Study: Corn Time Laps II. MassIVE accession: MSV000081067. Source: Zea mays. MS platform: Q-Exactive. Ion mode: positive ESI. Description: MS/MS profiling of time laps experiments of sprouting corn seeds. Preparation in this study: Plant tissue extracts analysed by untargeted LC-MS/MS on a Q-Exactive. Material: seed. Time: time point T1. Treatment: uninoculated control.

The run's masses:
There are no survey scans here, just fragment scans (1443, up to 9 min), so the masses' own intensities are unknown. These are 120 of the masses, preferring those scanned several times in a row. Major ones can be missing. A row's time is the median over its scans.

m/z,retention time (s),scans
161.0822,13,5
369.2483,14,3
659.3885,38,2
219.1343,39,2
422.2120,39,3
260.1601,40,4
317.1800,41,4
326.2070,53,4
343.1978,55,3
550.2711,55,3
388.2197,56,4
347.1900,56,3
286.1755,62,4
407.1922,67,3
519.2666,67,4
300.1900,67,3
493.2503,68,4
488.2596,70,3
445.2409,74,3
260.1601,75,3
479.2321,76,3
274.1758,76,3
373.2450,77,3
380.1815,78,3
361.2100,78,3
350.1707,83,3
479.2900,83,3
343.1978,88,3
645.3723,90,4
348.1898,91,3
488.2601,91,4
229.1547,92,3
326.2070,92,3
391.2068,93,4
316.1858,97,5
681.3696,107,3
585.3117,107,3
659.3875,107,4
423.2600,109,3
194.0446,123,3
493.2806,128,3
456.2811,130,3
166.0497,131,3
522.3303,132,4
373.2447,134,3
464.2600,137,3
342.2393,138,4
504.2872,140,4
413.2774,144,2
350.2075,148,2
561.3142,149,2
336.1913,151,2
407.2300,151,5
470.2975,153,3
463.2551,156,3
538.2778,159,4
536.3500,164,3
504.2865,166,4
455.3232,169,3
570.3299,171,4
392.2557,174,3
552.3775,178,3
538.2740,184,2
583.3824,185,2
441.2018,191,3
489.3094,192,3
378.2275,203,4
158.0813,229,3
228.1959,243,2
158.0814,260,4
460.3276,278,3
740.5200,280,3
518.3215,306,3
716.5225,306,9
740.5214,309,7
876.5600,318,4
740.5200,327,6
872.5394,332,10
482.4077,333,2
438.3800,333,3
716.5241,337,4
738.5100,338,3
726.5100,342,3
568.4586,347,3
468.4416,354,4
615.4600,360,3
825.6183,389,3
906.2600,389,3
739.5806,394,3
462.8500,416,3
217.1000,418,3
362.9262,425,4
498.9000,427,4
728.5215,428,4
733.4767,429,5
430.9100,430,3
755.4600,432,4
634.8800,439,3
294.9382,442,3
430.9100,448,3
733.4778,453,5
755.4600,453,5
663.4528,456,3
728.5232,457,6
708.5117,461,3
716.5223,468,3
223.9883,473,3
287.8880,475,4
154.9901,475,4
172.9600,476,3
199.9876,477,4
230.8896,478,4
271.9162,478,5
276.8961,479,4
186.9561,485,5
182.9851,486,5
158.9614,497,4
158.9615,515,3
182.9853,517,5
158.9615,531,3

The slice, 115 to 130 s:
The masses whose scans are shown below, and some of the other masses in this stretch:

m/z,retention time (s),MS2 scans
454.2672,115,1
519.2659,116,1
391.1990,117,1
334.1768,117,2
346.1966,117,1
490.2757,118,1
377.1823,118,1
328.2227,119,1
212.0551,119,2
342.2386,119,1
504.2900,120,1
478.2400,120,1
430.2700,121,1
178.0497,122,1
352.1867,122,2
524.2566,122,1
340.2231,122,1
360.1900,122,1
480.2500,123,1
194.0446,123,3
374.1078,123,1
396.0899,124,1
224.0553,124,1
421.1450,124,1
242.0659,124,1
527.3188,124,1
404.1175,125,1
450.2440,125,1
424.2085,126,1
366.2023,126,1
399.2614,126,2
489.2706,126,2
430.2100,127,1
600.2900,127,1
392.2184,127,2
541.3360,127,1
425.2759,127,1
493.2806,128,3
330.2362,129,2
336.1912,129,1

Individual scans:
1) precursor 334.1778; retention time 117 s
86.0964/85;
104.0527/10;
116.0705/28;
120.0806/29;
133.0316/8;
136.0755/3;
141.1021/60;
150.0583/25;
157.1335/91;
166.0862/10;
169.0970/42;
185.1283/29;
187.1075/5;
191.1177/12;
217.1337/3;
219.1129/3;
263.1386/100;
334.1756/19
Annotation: Tentatively Ala-Pro-Phe, CC(N)C(=O)N1CCCC1C(=O)NC(Cc1ccccc1)C(=O)O or a related isomer (C17H23N3O4, [M+H]+). A better scan would help confirm this. Estimated probability 0.66.
Peak formulas, by exact mass:
- m/z 334.1756 C17H24N3O4+ (precursor)
- m/z 263.1386 C14H19N2O3+ (C3H5NO lost)
- m/z 191.1177 C11H15N2O+
- m/z 187.1075 C8H15N2O3+
- m/z 185.1283 C9H17N2O2+
- m/z 169.0970 C8H13N2O2+
- m/z 166.0862 C9H12NO2+
- m/z 157.1335 C8H17N2O+
- m/z 141.1021 C7H13N2O+
- m/z 120.0806 C8H10N+
- m/z 116.0705 C5H10NO2+
- m/z 86.0964 C5H12N+

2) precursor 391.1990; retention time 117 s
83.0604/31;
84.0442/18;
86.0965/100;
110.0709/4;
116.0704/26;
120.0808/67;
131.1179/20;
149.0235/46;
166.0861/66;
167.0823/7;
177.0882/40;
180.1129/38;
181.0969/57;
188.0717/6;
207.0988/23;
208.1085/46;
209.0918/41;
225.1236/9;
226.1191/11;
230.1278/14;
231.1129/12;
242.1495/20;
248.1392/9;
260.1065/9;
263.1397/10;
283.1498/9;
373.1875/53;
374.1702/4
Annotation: C19H27N4O5+; most likely C19H26N4O5 as [M+H]+. No structure assigned. Estimated probability 0.95.
Peak formulas, by exact mass:
- m/z 374.1702 C19H24N3O5+ (NH3 lost)
- m/z 373.1875 C19H25N4O4+ (H2O lost)
- m/z 263.1397 C14H19N2O3+
- m/z 260.1065 C18H14NO+
- m/z 248.1392 C13H18N3O2+
- m/z 242.1495 C11H20N3O3+
- m/z 231.1129 C13H15N2O2+
- m/z 230.1278 C13H16N3O+
- m/z 226.1191 C10H16N3O3+
- m/z 225.1236 C11H17N2O3+
- m/z 209.0918 C10H13N2O3+
- m/z 208.1085 C10H14N3O2+
- m/z 181.0969 C9H13N2O2+
- m/z 180.1129 C9H14N3O+
- m/z 167.0823 C8H11N2O2+
- m/z 166.0861 C9H12NO2+
- m/z 149.0235 C8H5O3+
- m/z 131.1179 C6H15N2O+
- m/z 120.0808 C8H10N+
- m/z 116.0704 C5H10NO2+
- m/z 110.0709 C5H8N3+
- m/z 86.0965 C5H12N+
- m/z 84.0442 C4H6NO+
- m/z 83.0604 C4H7N2+
Structure candidates for C19H26N4O5 [M+H]+, most likely first:
- Gln-Phe-Pro, NC(=O)CCC(N)C(=O)NC(Cc1ccccc1)C(=O)N1CCCC1C(=O)O, p=11%
- Gln-Pro-Phe, NC(=O)CCC(N)C(=O)N1CCCC1C(=O)NC(Cc1ccccc1)C(=O)O, p=6%
- other, p=83%

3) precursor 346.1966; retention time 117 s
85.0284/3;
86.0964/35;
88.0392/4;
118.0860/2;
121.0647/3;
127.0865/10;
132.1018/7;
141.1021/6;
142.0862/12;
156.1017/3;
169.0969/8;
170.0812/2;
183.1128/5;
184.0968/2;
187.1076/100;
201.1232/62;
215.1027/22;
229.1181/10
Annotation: C15H28N3O6+; most likely C15H27N3O6 as [M+H]+. No structure assigned. Estimated probability 0.99. Class: Polypeptides.
Peak formulas, by exact mass:
- m/z 229.1181 C10H17N2O4+
- m/z 215.1027 C9H15N2O4+
- m/z 201.1232 C9H17N2O3+
- m/z 187.1076 C8H15N2O3+
- m/z 183.1128 C9H15N2O2+
- m/z 169.0969 C8H13N2O2+
- m/z 142.0862 C7H12NO2+
- m/z 141.1021 C7H13N2O+
- m/z 132.1018 C6H14NO2+
- m/z 127.0865 C6H11N2O+
- m/z 88.0392 C3H6NO2+
- m/z 86.0964 C5H12N+
Structure candidates for C15H27N3O6 [M+H]+, most likely first:
- Val-Asp-Ile, CCC(C)C(NC(=O)C(CC(=O)O)NC(=O)C(N)C(C)C)C(=O)O, p=6%
- Asp-Val-Ile, CCC(C)C(NC(=O)C(NC(=O)C(N)CC(=O)O)C(C)C)C(=O)O, p=4%
- Leu-Asp-Val, CC(C)CC(N)C(=O)NC(CC(=O)O)C(=O)NC(C(=O)O)C(C)C, p=4%
- Val-Asp-Leu, CC(C)CC(NC(=O)C(CC(=O)O)NC(=O)C(N)C(C)C)C(=O)O, p=3%
- Asp-Val-Leu, CC(C)CC(NC(=O)C(NC(=O)C(N)CC(=O)O)C(C)C)C(=O)O, p=3%
- other, p=80%

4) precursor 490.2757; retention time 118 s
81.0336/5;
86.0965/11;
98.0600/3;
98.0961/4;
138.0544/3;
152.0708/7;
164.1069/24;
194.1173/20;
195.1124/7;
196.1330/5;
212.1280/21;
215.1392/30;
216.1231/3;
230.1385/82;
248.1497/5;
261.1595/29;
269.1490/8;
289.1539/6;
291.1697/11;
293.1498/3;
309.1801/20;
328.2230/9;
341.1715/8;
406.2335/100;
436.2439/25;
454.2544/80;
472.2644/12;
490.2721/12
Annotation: C22H40N3O9+; most likely C22H39N3O9 as [M+H]+. No structure assigned. Estimated probability 0.79. Class: Carboxylic acids and derivatives.
Peak formulas, by exact mass:
- m/z 490.2721 C22H40N3O9+ (precursor)
- m/z 472.2644 C22H38N3O8+ (H2O lost)
- m/z 454.2544 C22H36N3O7+ (2 H2O lost)
- m/z 436.2439 C22H34N3O6+ (3 H2O lost)
- m/z 406.2335 C21H32N3O5+
- m/z 341.1715 C16H25N2O6+
- m/z 328.2230 C16H30N3O4+
- m/z 309.1801 C16H25N2O4+
- m/z 269.1490 C13H21N2O4+
- m/z 261.1595 C15H21N2O2+
- m/z 248.1497 C11H22NO5+
- m/z 230.1385 C11H20NO4+
- m/z 215.1392 C10H19N2O3+
- m/z 212.1280 C11H18NO3+
- m/z 196.1330 C11H18NO2+
- m/z 195.1124 C10H15N2O2+
- m/z 194.1173 C11H16NO2+
- m/z 164.1069 C10H14NO+
- m/z 152.0708 C8H10NO2+
- m/z 86.0965 C5H12N+
- m/z 81.0336 C5H5O+

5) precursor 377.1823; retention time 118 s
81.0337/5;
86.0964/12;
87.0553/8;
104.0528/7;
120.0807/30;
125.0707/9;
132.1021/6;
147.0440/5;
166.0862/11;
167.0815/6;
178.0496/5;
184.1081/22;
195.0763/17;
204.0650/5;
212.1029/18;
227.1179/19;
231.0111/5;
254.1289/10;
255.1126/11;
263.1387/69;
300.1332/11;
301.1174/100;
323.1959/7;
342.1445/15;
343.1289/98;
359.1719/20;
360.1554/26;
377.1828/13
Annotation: Tentatively Asn-Pro-Phe, NC(=O)CC(N)C(=O)N1CCCC1C(=O)NC(Cc1ccccc1)C(=O)O or a related isomer (C18H24N4O5, [M+H]+). Estimated probability 0.60.
Peak formulas, by exact mass:
- m/z 377.1828 C18H25N4O5+ (precursor)
- m/z 360.1554 C18H22N3O5+ (NH3 lost)
- m/z 359.1719 C18H23N4O4+ (H2O lost)
- m/z 342.1445 C18H20N3O4+ (H2O + NH3 lost)
- m/z 301.1174 C16H17N2O4+ (C2H8N2O lost)
- m/z 300.1332 C16H18N3O3+ (C2H7NO2 lost)
- m/z 263.1387 C14H19N2O3+
- m/z 255.1126 C15H15N2O2+
- m/z 254.1289 C15H16N3O+
- m/z 227.1179 C14H15N2O+
- m/z 212.1029 C9H14N3O3+
- m/z 204.0650 C11H10NO3+
- m/z 195.0763 C9H11N2O3+
- m/z 184.1081 C8H14N3O2+
- m/z 178.0496 C9H8NO3+
- m/z 167.0815 C8H11N2O2+
- m/z 166.0862 C9H12NO2+
- m/z 147.0440 C9H7O2+
- m/z 132.1021 C6H14NO2+
- m/z 125.0707 C6H9N2O+
- m/z 120.0807 C8H10N+
- m/z 87.0553 C3H7N2O+
- m/z 86.0964 C5H12N+
- m/z 81.0337 C5H5O+

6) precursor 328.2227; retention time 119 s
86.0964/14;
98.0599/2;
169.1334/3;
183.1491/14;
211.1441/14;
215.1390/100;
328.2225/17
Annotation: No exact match. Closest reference: diprotin A, CCC(C)C(N)C(=O)N1CCCC1C(=O)NC(C(=O)O)C(C)CC ([M+H]+ 342.2387), shifted by -14.0157 (-CH2). Likely C16H29N3O4, observed as [M+H]+. The link is tentative.
Peak formulas, by exact mass:
- m/z 328.2225 C16H30N3O4+ (precursor)
- m/z 215.1390 C10H19N2O3+
- m/z 211.1441 C11H19N2O2+
- m/z 183.1491 C10H19N2O+
- m/z 169.1334 C9H17N2O+
- m/z 98.0599 C5H8NO+
- m/z 86.0964 C5H12N+

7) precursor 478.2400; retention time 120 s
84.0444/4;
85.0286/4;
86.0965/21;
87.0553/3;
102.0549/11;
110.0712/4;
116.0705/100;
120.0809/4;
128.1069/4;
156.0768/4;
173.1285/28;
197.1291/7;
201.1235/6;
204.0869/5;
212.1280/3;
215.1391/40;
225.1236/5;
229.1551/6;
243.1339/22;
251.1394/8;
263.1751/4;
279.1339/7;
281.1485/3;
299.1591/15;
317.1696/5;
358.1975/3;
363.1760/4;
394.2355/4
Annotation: C20H36N3O10+; most likely C20H35N3O10 as [M+H]+. No structure assigned. Estimated probability 0.85.
Peak formulas, by exact mass:
- m/z 317.1696 C14H25N2O6+
- m/z 299.1591 C14H23N2O5+
- m/z 263.1751 C15H23N2O2+
- m/z 251.1394 C13H19N2O3+
- m/z 243.1339 C11H19N2O4+
- m/z 229.1551 C11H21N2O3+
- m/z 225.1236 C11H17N2O3+
- m/z 215.1391 C10H19N2O3+
- m/z 204.0869 C8H14NO5+
- m/z 201.1235 C9H17N2O3+
- m/z 197.1291 C10H17N2O2+
- m/z 173.1285 C8H17N2O2+
- m/z 156.0768 C6H10N3O2+
- m/z 128.1069 C7H14NO+
- m/z 116.0705 C5H10NO2+
- m/z 102.0549 C4H8NO2+
- m/z 86.0965 C5H12N+

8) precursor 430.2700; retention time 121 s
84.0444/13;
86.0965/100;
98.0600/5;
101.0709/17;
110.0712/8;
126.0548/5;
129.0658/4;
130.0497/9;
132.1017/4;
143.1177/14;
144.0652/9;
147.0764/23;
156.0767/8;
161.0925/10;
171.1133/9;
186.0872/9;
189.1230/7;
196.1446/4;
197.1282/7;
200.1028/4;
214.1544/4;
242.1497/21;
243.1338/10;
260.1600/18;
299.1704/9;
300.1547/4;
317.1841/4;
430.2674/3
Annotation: By mass alone: 156.0767 C6H10N3O2+, 147.0764 C5H11N2O3+, 144.0652 C6H10NO3+, 130.0497 C5H8NO3+, 110.0712 C5H8N3+, 101.0709 C4H9N2O+, 86.0965 C5H12N+, 84.0444 C4H6NO+. Candidate ion formulas, none certain: C24H36N3O4+, score 0.38.

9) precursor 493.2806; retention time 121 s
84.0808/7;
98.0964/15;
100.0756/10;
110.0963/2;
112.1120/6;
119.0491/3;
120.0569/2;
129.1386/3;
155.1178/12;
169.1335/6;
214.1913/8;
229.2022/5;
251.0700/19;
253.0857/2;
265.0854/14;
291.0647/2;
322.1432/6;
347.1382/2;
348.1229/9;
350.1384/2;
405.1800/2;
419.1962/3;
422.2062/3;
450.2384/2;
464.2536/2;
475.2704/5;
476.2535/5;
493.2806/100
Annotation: Tentatively O=C1C2c3cc(ccc3OC2c2ccc(O)cc2)C2CC(O)=NCCCN1CCCCNCCCN2 or a related isomer (C28H36N4O4, [M+H]+). Estimated probability 0.50.
Peak formulas, by exact mass:
- m/z 493.2806 C28H37N4O4+ (precursor)
- m/z 476.2535 C28H34N3O4+ (NH3 lost)
- m/z 475.2704 C28H35N4O3+ (H2O lost)
- m/z 464.2536 C27H34N3O4+ (CH3N lost)
- m/z 450.2384 C26H32N3O4+ (C2H5N lost)
- m/z 422.2062 C24H28N3O4+ (C4H9N lost)
- m/z 419.1962 C25H27N2O4+ (C3H10N2 lost)
- m/z 405.1800 C24H25N2O4+ (C4H12N2 lost)
- m/z 350.1384 C21H20NO4+
- m/z 348.1229 C21H18NO4+
- m/z 347.1382 C21H19N2O3+
- m/z 322.1432 C20H20NO3+
- m/z 291.0647 C18H11O4+
- m/z 265.0854 C17H13O3+
- m/z 253.0857 C16H13O3+
- m/z 251.0700 C16H11O3+
- m/z 229.2022 C11H25N4O+
- m/z 214.1913 C11H24N3O+
- m/z 169.1335 C9H17N2O+
- m/z 155.1178 C8H15N2O+
- m/z 129.1386 C7H17N2+
- m/z 120.0569 C8H8O+•
- m/z 119.0491 C8H7O+
- m/z 112.1120 C7H14N+
- m/z 110.0963 C7H12N+
- m/z 100.0756 C5H10NO+
- m/z 98.0964 C6H12N+
- m/z 84.0808 C5H10N+
Structure candidates for C28H36N4O4 [M+H]+, most likely first:
- O=C1C2c3cc(ccc3OC2c2ccc(O)cc2)C2CC(O)=NCCCN1CCCCNCCCN2, p=28%
- O=C1CC2NCCCNCCCCN(CCCN1)C(=O)C=Cc1ccc(O)c(c1)Oc1ccc2cc1, p=17%
- O=C1CC2NCCCCNCCCN(CCCN1)C(=O)C1c3cc2ccc3OC1c1ccc(O)cc1, p=5%
- O=C1CC2NCCCNCCCCN(CCCN1)C(=O)C1c3c(cccc32)OC1c1ccc(O)cc1, p=4%
- other, p=46%

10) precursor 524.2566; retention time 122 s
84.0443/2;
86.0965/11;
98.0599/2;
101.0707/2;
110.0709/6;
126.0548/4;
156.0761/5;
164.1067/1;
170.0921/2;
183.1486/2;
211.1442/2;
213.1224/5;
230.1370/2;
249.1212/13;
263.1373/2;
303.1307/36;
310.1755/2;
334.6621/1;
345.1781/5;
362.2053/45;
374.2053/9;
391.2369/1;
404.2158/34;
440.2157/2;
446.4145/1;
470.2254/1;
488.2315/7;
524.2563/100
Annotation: Tentative composition C23H39N3NaO9+. Estimated probability 0.51.
Peak formulas, by exact mass:
- m/z 524.2563 C23H39N3NaO9+ (precursor)
- m/z 362.2053 C17H29N3NaO4+
- m/z 345.1781 C17H26N2NaO4+
- m/z 303.1307 C14H20N2NaO4+
- m/z 263.1373 C12H20N2NaO3+
- m/z 249.1212 C11H18N2NaO3+
- m/z 213.1224 C10H17N2O3+
- m/z 211.1442 C11H19N2O2+
- m/z 183.1486 C10H19N2O+
- m/z 170.0921 C7H12N3O2+
- m/z 156.0761 C6H10N3O2+
- m/z 126.0548 C6H8NO2+
- m/z 110.0709 C5H8N3+
- m/z 98.0599 C5H8NO+
- m/z 86.0965 C5H12N+

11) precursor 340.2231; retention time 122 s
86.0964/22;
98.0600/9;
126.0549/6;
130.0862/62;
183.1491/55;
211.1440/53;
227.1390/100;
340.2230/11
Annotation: C17H30N3O4+; most likely C17H29N3O4 as [M+H]+. No structure assigned. Estimated probability 0.99.
Peak formulas, by exact mass:
- m/z 340.2230 C17H30N3O4+ (precursor)
- m/z 227.1390 C11H19N2O3+
- m/z 211.1440 C11H19N2O2+
- m/z 183.1491 C10H19N2O+
- m/z 130.0862 C6H12NO2+
- m/z 126.0549 C6H8NO2+
- m/z 98.0600 C5H8NO+
- m/z 86.0964 C5H12N+
Structure candidates for C17H29N3O4 [M+H]+, most likely first:
- COC(=O)C1CCCN1C(=O)C1CCCN1C(=O)C(N)CC(C)C (in silico), p=11%
- other, p=89%

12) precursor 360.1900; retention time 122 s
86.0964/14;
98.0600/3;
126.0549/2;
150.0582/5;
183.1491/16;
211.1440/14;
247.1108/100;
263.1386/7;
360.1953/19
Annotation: Tentatively Pro-Phe-Pro, O=C(NC(Cc1ccccc1)C(=O)N1CCCC1C(=O)O)C1CCCN1 or a related isomer (C19H25N3O4, [M+H]+). A better scan would help confirm this. Estimated probability 0.51.
Peak formulas, by exact mass:
- m/z 360.1953 C19H26N3O4+ (precursor)
- m/z 263.1386 C14H19N2O3+ (C5H7NO lost)
- m/z 247.1108 C18H15O+
- m/z 211.1440 C11H19N2O2+
- m/z 183.1491 C10H19N2O+
- m/z 86.0964 C5H12N+
Structure candidates for C19H25N3O4 [M+H]+, most likely first:
- Pro-Phe-Pro, O=C(NC(Cc1ccccc1)C(=O)N1CCCC1C(=O)O)C1CCCN1, p=36%
- other, p=64%

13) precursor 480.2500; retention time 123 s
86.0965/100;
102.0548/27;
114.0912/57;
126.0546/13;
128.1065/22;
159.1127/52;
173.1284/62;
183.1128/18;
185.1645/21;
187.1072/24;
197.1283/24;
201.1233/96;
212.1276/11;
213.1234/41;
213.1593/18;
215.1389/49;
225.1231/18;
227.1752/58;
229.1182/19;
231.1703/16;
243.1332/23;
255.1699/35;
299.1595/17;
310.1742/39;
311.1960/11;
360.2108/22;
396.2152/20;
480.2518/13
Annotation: By mass alone: 102.0548 C4H8NO2+, 86.0965 C5H12N+.

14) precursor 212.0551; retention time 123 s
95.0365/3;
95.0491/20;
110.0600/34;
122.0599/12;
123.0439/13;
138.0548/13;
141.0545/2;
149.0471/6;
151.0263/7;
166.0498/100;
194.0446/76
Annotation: [M+H]+ of C9H9NO5, probably DIMBOA, COc1ccc2c(c1)OC(O)C(=O)N2O. Estimated probability 0.80. Class: Benzoxazines.
Peak formulas, by exact mass:
- m/z 194.0446 C9H8NO4+ (H2O lost)
- m/z 166.0498 C8H8NO3+ (CH2O2 lost)
- m/z 138.0548 C7H8NO2+ (C2H2O3 lost)
- m/z 123.0439 C7H7O2+ (C2H3NO3 lost)
- m/z 122.0599 C7H8NO+ (C2H2O4 lost)
- m/z 110.0600 C6H8NO+
- m/z 95.0491 C6H7O+
Structure candidates for C9H9NO5 [M+H]+, most likely first:
- DIMBOA, COc1ccc2c(c1)OC(O)C(=O)N2O, p=80%
- other, p=20%

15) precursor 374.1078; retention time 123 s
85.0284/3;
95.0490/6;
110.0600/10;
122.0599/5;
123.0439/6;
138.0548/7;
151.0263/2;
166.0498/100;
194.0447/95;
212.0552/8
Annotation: [M+H]+ of C15H19NO10. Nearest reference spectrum DIMBOA + O-Hex, COc1ccc2c(c1)OC(OC1OC(CO)C(O)C(O)C1O)C(=O)N2O; the fit is partial, so an isomer is as likely. Class: Organooxygen compounds.
Peak formulas, by exact mass:
- m/z 212.0552 C9H10NO5+
- m/z 194.0447 C9H8NO4+
- m/z 166.0498 C8H8NO3+
- m/z 138.0548 C7H8NO2+
- m/z 122.0599 C7H8NO+
- m/z 110.0600 C6H8NO+
- m/z 95.0490 C6H7O+
- m/z 85.0284 C4H5O2+

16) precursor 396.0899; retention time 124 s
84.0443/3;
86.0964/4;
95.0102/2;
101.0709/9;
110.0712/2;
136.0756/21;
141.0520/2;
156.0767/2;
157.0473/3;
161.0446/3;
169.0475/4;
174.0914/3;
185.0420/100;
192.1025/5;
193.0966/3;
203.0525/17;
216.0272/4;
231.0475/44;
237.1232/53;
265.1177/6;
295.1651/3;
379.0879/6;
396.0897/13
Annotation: Elutes with scan 15, and together they fit one molecule, C15H19NO10, as [M+H]+ there and [M+Na]+ here. So this ion is probably C15H19NNaO10+.
Peak formulas, by exact mass:
- m/z 396.0897 C15H19NNaO10+ (precursor)
- m/z 231.0475 C7H12NaO7+
- m/z 203.0525 C6H12NaO6+
- m/z 192.1025 C11H14NO2+
- m/z 185.0420 C6H10NaO5+
- m/z 136.0756 C8H10NO+

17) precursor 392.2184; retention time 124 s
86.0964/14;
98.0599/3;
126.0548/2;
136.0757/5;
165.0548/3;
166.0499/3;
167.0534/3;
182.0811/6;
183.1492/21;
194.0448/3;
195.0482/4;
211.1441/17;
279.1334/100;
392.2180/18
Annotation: Tentatively Ile-Pro-Tyr, CCC(C)C(N)C(=O)N1CCCC1C(=O)NC(Cc1ccc(O)cc1)C(=O)O or a related isomer (C20H29N3O5, [M+H]+). Estimated probability 0.53.
Peak formulas, by exact mass:
- m/z 392.2180 C20H30N3O5+ (precursor)
- m/z 279.1334 C14H19N2O4+
- m/z 211.1441 C11H19N2O2+
- m/z 183.1492 C10H19N2O+
- m/z 182.0811 C9H12NO3+
- m/z 136.0757 C8H10NO+
- m/z 86.0964 C5H12N+
Structure candidates for C20H29N3O5 [M+H]+, most likely first:
- Ile-Pro-Tyr, CCC(C)C(N)C(=O)N1CCCC1C(=O)NC(Cc1ccc(O)cc1)C(=O)O, p=19%
- Leu-Pro-Tyr, CC(C)CC(N)C(=O)N1CCCC1C(=O)NC(Cc1ccc(O)cc1)C(=O)O, p=18%
- other, p=63%

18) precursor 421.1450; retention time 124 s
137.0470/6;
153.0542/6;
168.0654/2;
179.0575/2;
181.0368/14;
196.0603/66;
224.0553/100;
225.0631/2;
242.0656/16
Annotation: Likely COc1ccc2c(c1OC)OC(OC1OC(CO)C(O)C(O)C1O)C(=O)N2O or a close isomer (C16H21NO11, [M+NH4]+). Estimated probability 0.72. Class: Organooxygen compounds.
Peak formulas, by exact mass:
- m/z 242.0656 C10H12NO6+
- m/z 224.0553 C10H10NO5+
- m/z 196.0603 C9H10NO4+
- m/z 181.0368 C8H7NO4+•
- m/z 153.0542 C8H9O3+

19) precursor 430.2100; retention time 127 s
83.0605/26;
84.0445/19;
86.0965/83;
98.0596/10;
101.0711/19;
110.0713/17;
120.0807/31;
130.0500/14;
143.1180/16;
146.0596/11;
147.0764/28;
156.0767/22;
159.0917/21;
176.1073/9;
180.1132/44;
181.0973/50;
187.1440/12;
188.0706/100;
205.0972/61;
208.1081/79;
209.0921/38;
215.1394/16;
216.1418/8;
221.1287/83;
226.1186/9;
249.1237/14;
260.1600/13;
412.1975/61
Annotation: C21H28N5O5+; most likely C21H27N5O5 as [M+H]+. No structure assigned. Estimated probability 1.00. Class: Carboxylic acids and derivatives.
Peak formulas, by exact mass:
- m/z 412.1975 C21H26N5O4+ (H2O lost)
- m/z 260.1600 C11H22N3O4+
- m/z 249.1237 C13H17N2O3+
- m/z 226.1186 C10H16N3O3+
- m/z 221.1287 C12H17N2O2+
- m/z 215.1394 C10H19N2O3+
- m/z 209.0921 C10H13N2O3+
- m/z 208.1081 C10H14N3O2+
- m/z 205.0972 C11H13N2O2+
- m/z 188.0706 C11H10NO2+
- m/z 187.1440 C9H19N2O2+
- m/z 181.0973 C9H13N2O2+
- m/z 180.1132 C9H14N3O+
- m/z 176.1073 C11H14NO+
- m/z 159.0917 C10H11N2+
- m/z 156.0767 C6H10N3O2+
- m/z 147.0764 C5H11N2O3+
- m/z 146.0596 C9H8NO+
- m/z 143.1180 C7H15N2O+
- m/z 130.0500 C5H8NO3+
- m/z 120.0807 C8H10N+
- m/z 110.0713 C5H8N3+
- m/z 101.0711 C4H9N2O+
- m/z 98.0596 C5H8NO+
- m/z 86.0965 C5H12N+
- m/z 84.0445 C4H6NO+
- m/z 83.0605 C4H7N2+
Structure candidates for C21H27N5O5 [M+H]+, most likely first:
- NC(=O)CCC(N)C(=O)N1CCCC1C(=O)NC(Cc1c[nH]c2ccccc12)C(=O)O, p=49%
- other, p=51%

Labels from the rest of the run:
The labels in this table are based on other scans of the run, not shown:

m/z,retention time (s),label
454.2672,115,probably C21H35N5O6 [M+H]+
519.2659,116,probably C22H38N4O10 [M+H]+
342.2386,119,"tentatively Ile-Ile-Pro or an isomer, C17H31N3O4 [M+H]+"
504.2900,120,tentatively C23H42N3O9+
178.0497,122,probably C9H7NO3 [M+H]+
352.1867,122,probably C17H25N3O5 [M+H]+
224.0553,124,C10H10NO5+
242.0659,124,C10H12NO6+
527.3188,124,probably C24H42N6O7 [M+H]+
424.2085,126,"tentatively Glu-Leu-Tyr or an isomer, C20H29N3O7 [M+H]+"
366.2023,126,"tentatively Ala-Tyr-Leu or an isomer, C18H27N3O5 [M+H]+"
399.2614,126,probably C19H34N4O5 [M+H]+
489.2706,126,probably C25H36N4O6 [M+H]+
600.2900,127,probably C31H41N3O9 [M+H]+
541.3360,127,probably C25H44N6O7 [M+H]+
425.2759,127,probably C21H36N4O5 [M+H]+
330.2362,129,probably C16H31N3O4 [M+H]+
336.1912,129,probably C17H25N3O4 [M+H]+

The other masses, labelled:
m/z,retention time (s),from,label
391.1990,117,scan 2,probably C19H26N4O5 [M+H]+
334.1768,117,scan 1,"tentatively Ala-Pro-Phe or an isomer, C17H23N3O4 [M+H]+"
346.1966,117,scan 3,probably C15H27N3O6 [M+H]+
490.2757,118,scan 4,probably C22H39N3O9 [M+H]+
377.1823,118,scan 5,"tentatively Asn-Pro-Phe or an isomer, C18H24N4O5 [M+H]+"
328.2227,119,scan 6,probably C16H29N3O4 [M+H]+
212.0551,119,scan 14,"likely DIMBOA, C9H9NO5 [M+H]+"
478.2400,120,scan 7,probably C20H35N3O10 [M+H]+
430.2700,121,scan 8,not assigned
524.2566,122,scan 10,tentatively C23H39N3NaO9+
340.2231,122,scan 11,probably C17H29N3O4 [M+H]+
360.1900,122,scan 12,"tentatively Pro-Phe-Pro or an isomer, C19H25N3O4 [M+H]+"
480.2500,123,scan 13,not assigned
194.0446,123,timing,probably [M+H-H2O]+ of the molecule that gives 212.0551 (likely DIMBOA)
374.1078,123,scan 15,"tentatively DIMBOA + O-Hex or an isomer, C15H19NO10 [M+H]+"
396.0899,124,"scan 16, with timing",probably [M+Na]+ of the molecule that gives 374.1078 (tentatively DIMBOA + O-Hex or an isomer)
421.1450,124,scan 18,"likely COc1ccc2c(c1OC)OC(OC1OC(CO)C(O)C(O)C1O)C(=O)N2O or an isomer, C16H21NO11 [M+NH4]+"
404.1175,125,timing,probably [M+H]+ of the molecule that gives 421.1450 (C16H21NO11)
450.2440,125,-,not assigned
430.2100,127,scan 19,probably C21H27N5O5 [M+H]+
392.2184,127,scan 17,"tentatively Ile-Pro-Tyr or an isomer, C20H29N3O5 [M+H]+"
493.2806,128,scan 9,"tentatively O=C1C2c3cc(ccc3OC2c2ccc(O)cc2)C2CC(O)=NCCCN1CCCCNCCCN2 or an isomer, C28H36N4O4 [M+H]+"

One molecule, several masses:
- At 119 s, 2 masses probably come from one molecule, likely DIMBOA (C9H9NO5): 212.0551 [M+H]+ and 194.0446 [M+H-H2O]+.
- At 123 s, 2 masses probably come from one molecule, tentatively DIMBOA + O-Hex or an isomer (C15H19NO10): 374.1078 [M+H]+ and 396.0899 [M+Na]+.
- At 124 s, 2 masses probably come from one molecule, likely COc1ccc2c(c1OC)OC(OC1OC(CO)C(O)C(O)C1O)C(=O)N2O or an isomer (C16H21NO11): 421.1450 [M+NH4]+ and 404.1175 [M+H]+.